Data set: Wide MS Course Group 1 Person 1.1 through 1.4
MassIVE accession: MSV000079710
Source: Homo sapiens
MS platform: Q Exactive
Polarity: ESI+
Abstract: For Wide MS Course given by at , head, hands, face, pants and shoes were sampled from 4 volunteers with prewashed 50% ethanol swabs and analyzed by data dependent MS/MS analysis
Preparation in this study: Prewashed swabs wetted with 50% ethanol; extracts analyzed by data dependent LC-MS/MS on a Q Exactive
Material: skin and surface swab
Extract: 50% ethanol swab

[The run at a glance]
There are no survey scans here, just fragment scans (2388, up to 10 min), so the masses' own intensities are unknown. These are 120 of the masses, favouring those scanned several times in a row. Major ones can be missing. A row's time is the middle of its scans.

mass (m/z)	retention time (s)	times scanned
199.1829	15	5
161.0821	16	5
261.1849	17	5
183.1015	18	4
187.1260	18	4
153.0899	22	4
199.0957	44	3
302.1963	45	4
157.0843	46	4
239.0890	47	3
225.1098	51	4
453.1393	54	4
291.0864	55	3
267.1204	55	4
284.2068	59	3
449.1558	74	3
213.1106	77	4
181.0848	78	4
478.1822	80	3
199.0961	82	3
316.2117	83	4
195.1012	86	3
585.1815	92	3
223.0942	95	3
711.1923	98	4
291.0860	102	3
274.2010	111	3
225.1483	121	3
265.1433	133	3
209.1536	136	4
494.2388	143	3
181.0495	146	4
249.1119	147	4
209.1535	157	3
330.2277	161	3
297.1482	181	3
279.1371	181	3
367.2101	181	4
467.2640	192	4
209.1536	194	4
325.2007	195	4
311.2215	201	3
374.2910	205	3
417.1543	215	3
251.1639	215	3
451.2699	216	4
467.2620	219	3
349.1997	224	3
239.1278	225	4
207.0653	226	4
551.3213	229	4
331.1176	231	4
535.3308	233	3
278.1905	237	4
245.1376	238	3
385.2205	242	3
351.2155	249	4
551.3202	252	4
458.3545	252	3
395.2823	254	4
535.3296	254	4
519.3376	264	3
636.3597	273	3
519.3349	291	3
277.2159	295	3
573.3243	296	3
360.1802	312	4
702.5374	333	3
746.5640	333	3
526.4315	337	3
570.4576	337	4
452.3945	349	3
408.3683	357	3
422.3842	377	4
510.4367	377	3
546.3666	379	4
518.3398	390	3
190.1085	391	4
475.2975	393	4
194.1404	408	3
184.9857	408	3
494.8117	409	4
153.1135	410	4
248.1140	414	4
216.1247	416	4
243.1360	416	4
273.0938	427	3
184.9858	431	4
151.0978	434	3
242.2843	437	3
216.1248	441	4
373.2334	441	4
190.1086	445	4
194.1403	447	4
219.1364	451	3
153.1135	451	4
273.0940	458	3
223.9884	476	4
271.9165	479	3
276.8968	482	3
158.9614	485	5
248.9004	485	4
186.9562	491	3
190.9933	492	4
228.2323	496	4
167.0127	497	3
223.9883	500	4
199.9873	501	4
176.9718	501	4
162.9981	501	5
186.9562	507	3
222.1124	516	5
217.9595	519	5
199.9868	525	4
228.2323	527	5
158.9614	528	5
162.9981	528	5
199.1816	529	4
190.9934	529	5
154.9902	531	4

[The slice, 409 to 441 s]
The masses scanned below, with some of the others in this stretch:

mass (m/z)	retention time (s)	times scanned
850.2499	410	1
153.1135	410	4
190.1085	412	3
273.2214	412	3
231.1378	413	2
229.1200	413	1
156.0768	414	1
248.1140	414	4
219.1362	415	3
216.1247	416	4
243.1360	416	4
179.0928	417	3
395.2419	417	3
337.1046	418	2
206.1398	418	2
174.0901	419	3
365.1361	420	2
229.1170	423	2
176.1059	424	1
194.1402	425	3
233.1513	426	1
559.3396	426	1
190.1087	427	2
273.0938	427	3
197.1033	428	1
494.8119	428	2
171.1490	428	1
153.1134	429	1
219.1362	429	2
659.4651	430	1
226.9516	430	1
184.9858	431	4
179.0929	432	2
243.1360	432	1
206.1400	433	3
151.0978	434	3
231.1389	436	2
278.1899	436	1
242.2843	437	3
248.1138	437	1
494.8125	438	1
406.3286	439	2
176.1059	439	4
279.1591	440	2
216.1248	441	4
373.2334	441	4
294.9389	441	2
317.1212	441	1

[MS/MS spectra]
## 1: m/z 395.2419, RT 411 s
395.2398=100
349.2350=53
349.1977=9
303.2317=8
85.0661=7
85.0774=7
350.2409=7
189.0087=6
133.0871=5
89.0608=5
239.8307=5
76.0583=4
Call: Not annotated.

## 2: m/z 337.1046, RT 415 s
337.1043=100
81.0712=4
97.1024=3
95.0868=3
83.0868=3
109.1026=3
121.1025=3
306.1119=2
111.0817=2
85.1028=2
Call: Tentative composition C18H18NaO5+.

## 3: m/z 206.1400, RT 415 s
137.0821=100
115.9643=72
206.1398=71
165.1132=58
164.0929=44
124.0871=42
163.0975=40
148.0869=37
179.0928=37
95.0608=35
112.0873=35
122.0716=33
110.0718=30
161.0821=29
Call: Tentative composition C10H16N5+. Estimated probability 0.68.
Assigned peaks: 206.1398 C10H16N5+ precursor | 165.1132 C8H13N4+ (loss of C2H3N) | 164.0929 C7H10N5+ (loss of C3H6) | 163.0975 C8H11N4+ (loss of C2H5N) | 161.0821 C8H9N4+ (loss of C2H7N) | 148.0869 C8H10N3+ (loss of C2H6N2) | 137.0821 C6H9N4+ (loss of C4H7N) | 124.0871 C6H10N3+ (loss of C4H6N2) | 122.0716 C6H8N3+ (loss of C4H8N2) | 112.0873 C5H10N3+ (loss of C5H6N2) | 110.0718 C5H8N3+ (loss of C5H8N2) | 95.0608 C5H7N2+

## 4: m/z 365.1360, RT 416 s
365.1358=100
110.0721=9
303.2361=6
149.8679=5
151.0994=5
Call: The ion is C20H22NaO5+. Another ion of the same compound would help confirm this.

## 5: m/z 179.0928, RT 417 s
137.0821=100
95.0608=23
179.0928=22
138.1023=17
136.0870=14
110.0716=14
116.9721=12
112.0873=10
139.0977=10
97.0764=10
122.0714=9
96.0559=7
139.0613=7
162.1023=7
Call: C8H11N4O+; most likely C8H10N4O as [M+H]+. No structure assigned. Estimated probability 0.84.
Assigned peaks: 179.0928 C8H11N4O+ precursor | 139.0613 C5H7N4O+ (loss of C3H4) | 137.0821 C6H9N4+ (loss of C2H2O) | 136.0870 C7H10N3+ (loss of HNCO) | 122.0714 C6H8N3+ (loss of C2H3NO) | 112.0873 C5H10N3+ (loss of C3HNO) | 110.0716 C5H8N3+ (loss of C3H3NO) | 97.0764 C5H9N2+ (loss of C3H2N2O) | 96.0559 C4H6N3+ (loss of C4H5NO) | 95.0608 C5H7N2+ (loss of C3H4N2O)

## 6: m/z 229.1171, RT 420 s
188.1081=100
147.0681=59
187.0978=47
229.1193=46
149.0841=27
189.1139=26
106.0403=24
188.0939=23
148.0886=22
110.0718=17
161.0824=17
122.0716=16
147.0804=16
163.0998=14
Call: Small ions: 161.0824 C8H9N4+.

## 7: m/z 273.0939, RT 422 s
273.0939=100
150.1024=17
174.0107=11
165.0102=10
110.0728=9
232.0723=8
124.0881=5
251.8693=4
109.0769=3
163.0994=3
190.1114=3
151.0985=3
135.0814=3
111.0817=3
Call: Small ions: 150.1024 C8H12N3+.

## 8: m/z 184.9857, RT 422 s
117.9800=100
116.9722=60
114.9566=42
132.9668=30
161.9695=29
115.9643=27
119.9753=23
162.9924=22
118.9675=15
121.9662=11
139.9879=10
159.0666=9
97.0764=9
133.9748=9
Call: Reads as inorganic or metal-containing ion. Estimated probability 0.80.

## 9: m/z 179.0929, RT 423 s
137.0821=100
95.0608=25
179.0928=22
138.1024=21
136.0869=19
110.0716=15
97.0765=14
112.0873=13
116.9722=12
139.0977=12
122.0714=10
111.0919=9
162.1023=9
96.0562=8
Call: C8H11N4O+; most likely C8H10N4O as [M+H]+. No structure assigned. Estimated probability 0.83.
Assigned peaks: 179.0928 C8H11N4O+ precursor | 137.0821 C6H9N4+ (loss of C2H2O) | 136.0869 C7H10N3+ (loss of HNCO) | 122.0714 C6H8N3+ (loss of C2H3NO) | 112.0873 C5H10N3+ (loss of C3HNO) | 111.0919 C6H11N2+ (loss of C2N2O) | 110.0716 C5H8N3+ (loss of C3H3NO) | 97.0765 C5H9N2+ (loss of C3H2N2O) | 96.0562 C4H6N3+ (loss of C4H5NO) | 95.0608 C5H7N2+ (loss of C3H4N2O)

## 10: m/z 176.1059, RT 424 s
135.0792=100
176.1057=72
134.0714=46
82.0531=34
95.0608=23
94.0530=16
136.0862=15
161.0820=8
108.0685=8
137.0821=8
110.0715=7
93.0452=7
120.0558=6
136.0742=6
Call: Tentative composition C11H14NO+. This scan alone may not settle the call.

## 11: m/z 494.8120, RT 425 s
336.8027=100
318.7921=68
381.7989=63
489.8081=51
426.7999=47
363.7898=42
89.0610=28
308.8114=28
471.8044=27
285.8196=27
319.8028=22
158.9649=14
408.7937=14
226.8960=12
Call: Reads as inorganic or metal-containing ion. Estimated probability 0.80.

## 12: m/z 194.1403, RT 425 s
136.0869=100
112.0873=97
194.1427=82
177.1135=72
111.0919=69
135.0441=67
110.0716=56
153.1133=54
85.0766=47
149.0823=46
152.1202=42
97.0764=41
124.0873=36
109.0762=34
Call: Losses from the precursor: NH3 to 177.1135, C2H7N to 149.0823. Formula candidates: C9H16N5+ 0.87. Top candidate: [M+H]+ of C9H15N5. Assuming C9H16N5+: assigned ions: 153.1133 C7H13N4+, 149.0823 C7H9N4+, 136.0869 C7H10N3+, 124.0873 C6H10N3+, 112.0873 C5H10N3+, 111.0919 C6H11N2+, 110.0716 C5H8N3+, 109.0762 C6H9N2+, 97.0764 C5H9N2+, 85.0766 C4H9N2+.

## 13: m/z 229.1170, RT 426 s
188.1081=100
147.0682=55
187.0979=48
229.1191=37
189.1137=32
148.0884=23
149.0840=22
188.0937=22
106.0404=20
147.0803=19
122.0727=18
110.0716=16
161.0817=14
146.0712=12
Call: Small ions: 146.0712 C8H8N3+.

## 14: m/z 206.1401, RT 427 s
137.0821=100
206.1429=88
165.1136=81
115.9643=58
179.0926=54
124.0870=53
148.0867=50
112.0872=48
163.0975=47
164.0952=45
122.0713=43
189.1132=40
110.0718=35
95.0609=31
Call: Losses from the precursor: NH3 to 189.1132. Small ions: 165.1136 C8H13N4+, 148.0867 C8H10N3+, 124.0870 C6H10N3+, 122.0713 C6H8N3+, 95.0609 C5H7N2+.

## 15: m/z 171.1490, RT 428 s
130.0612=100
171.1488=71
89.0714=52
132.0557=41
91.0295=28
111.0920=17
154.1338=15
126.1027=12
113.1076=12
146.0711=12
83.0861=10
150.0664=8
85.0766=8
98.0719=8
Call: Tentative composition C9H19N2O+. This scan alone may not settle the call.

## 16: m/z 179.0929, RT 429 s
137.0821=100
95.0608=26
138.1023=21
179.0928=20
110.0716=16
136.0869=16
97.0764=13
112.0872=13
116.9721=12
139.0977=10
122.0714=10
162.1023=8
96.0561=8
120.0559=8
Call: C8H11N4O+; most likely C8H10N4O as [M+H]+. No structure assigned. Estimated probability 0.83.
Assigned peaks: 179.0928 C8H11N4O+ precursor | 137.0821 C6H9N4+ (loss of C2H2O) | 136.0869 C7H10N3+ (loss of HNCO) | 122.0714 C6H8N3+ (loss of C2H3NO) | 120.0559 C6H6N3+ (loss of C2H5NO) | 112.0872 C5H10N3+ (loss of C3HNO) | 110.0716 C5H8N3+ (loss of C3H3NO) | 97.0764 C5H9N2+ (loss of C3H2N2O) | 96.0561 C4H6N3+ (loss of C4H5NO) | 95.0608 C5H7N2+ (loss of C3H4N2O)

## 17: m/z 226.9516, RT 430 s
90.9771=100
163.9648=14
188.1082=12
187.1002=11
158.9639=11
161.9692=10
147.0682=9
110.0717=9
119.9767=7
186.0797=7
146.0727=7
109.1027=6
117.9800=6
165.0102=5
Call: Reads as salt cluster ion. Estimated probability 0.95.

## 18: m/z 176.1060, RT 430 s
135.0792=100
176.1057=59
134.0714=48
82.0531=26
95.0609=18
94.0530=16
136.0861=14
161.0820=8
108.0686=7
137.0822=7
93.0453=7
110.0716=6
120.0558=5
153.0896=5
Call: Tentative composition C11H14NO+. The call may need more than this one scan.

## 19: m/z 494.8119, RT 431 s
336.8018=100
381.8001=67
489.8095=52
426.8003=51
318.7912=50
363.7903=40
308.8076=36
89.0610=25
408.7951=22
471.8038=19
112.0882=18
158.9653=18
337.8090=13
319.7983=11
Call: Reads as inorganic or metal-containing ion. Estimated probability 0.80.

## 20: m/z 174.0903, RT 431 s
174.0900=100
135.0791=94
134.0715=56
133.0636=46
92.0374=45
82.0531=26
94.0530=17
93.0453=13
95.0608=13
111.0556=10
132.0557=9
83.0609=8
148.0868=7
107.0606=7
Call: Small ions: 134.0715 C7H8N3+, 132.0557 C7H6N3+, 107.0606 C6H7N2+.

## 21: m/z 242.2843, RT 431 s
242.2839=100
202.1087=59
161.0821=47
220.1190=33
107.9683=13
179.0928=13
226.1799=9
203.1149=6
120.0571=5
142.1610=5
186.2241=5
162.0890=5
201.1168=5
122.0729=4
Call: Tentative composition C16H36N+. Much of the strong signal is not assigned to this ion.

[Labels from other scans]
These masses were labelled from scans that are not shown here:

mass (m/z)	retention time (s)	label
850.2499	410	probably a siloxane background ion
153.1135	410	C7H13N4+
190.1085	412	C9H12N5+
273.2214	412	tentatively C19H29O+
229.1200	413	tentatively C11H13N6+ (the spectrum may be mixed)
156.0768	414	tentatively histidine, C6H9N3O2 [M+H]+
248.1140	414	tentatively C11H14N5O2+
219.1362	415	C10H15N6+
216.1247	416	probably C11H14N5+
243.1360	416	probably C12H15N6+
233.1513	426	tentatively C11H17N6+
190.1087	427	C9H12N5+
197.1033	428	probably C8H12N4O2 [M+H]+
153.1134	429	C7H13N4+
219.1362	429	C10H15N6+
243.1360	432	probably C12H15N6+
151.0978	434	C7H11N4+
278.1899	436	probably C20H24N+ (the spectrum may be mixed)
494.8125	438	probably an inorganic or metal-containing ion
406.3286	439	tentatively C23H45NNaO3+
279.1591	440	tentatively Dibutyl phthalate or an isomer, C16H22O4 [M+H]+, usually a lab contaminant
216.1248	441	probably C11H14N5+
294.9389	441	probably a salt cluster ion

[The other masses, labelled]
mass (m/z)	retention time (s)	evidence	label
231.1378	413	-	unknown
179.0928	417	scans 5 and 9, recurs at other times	probably C8H10N4O [M+H]+ (perhaps background, or a peak's tail)
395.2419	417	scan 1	unknown
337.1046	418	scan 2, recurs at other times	tentatively C18H18NaO5+ (perhaps background, or a peak's tail)
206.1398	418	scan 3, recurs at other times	tentatively C10H16N5+ (perhaps background, or a peak's tail)
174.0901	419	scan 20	unknown
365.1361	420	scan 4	probably C20H22NaO5+
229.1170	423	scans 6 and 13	unknown
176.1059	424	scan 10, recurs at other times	tentatively C11H14NO+ (perhaps background, or a peak's tail)
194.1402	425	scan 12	unknown
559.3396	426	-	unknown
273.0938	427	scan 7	unknown
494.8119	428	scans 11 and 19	probably an inorganic or metal-containing ion
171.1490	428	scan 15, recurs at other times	tentatively C9H19N2O+ (perhaps background, or a peak's tail)
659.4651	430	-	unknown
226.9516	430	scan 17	probably a salt cluster ion
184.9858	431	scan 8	probably an inorganic or metal-containing ion
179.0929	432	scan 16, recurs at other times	probably C8H10N4O [M+H]+ (perhaps background, or a peak's tail)
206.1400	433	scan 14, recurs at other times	unknown (perhaps background, or a peak's tail)
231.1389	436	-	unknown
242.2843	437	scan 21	tentatively C16H36N+ (the spectrum may be mixed)
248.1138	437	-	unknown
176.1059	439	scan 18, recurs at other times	tentatively C11H14NO+ (perhaps background, or a peak's tail)
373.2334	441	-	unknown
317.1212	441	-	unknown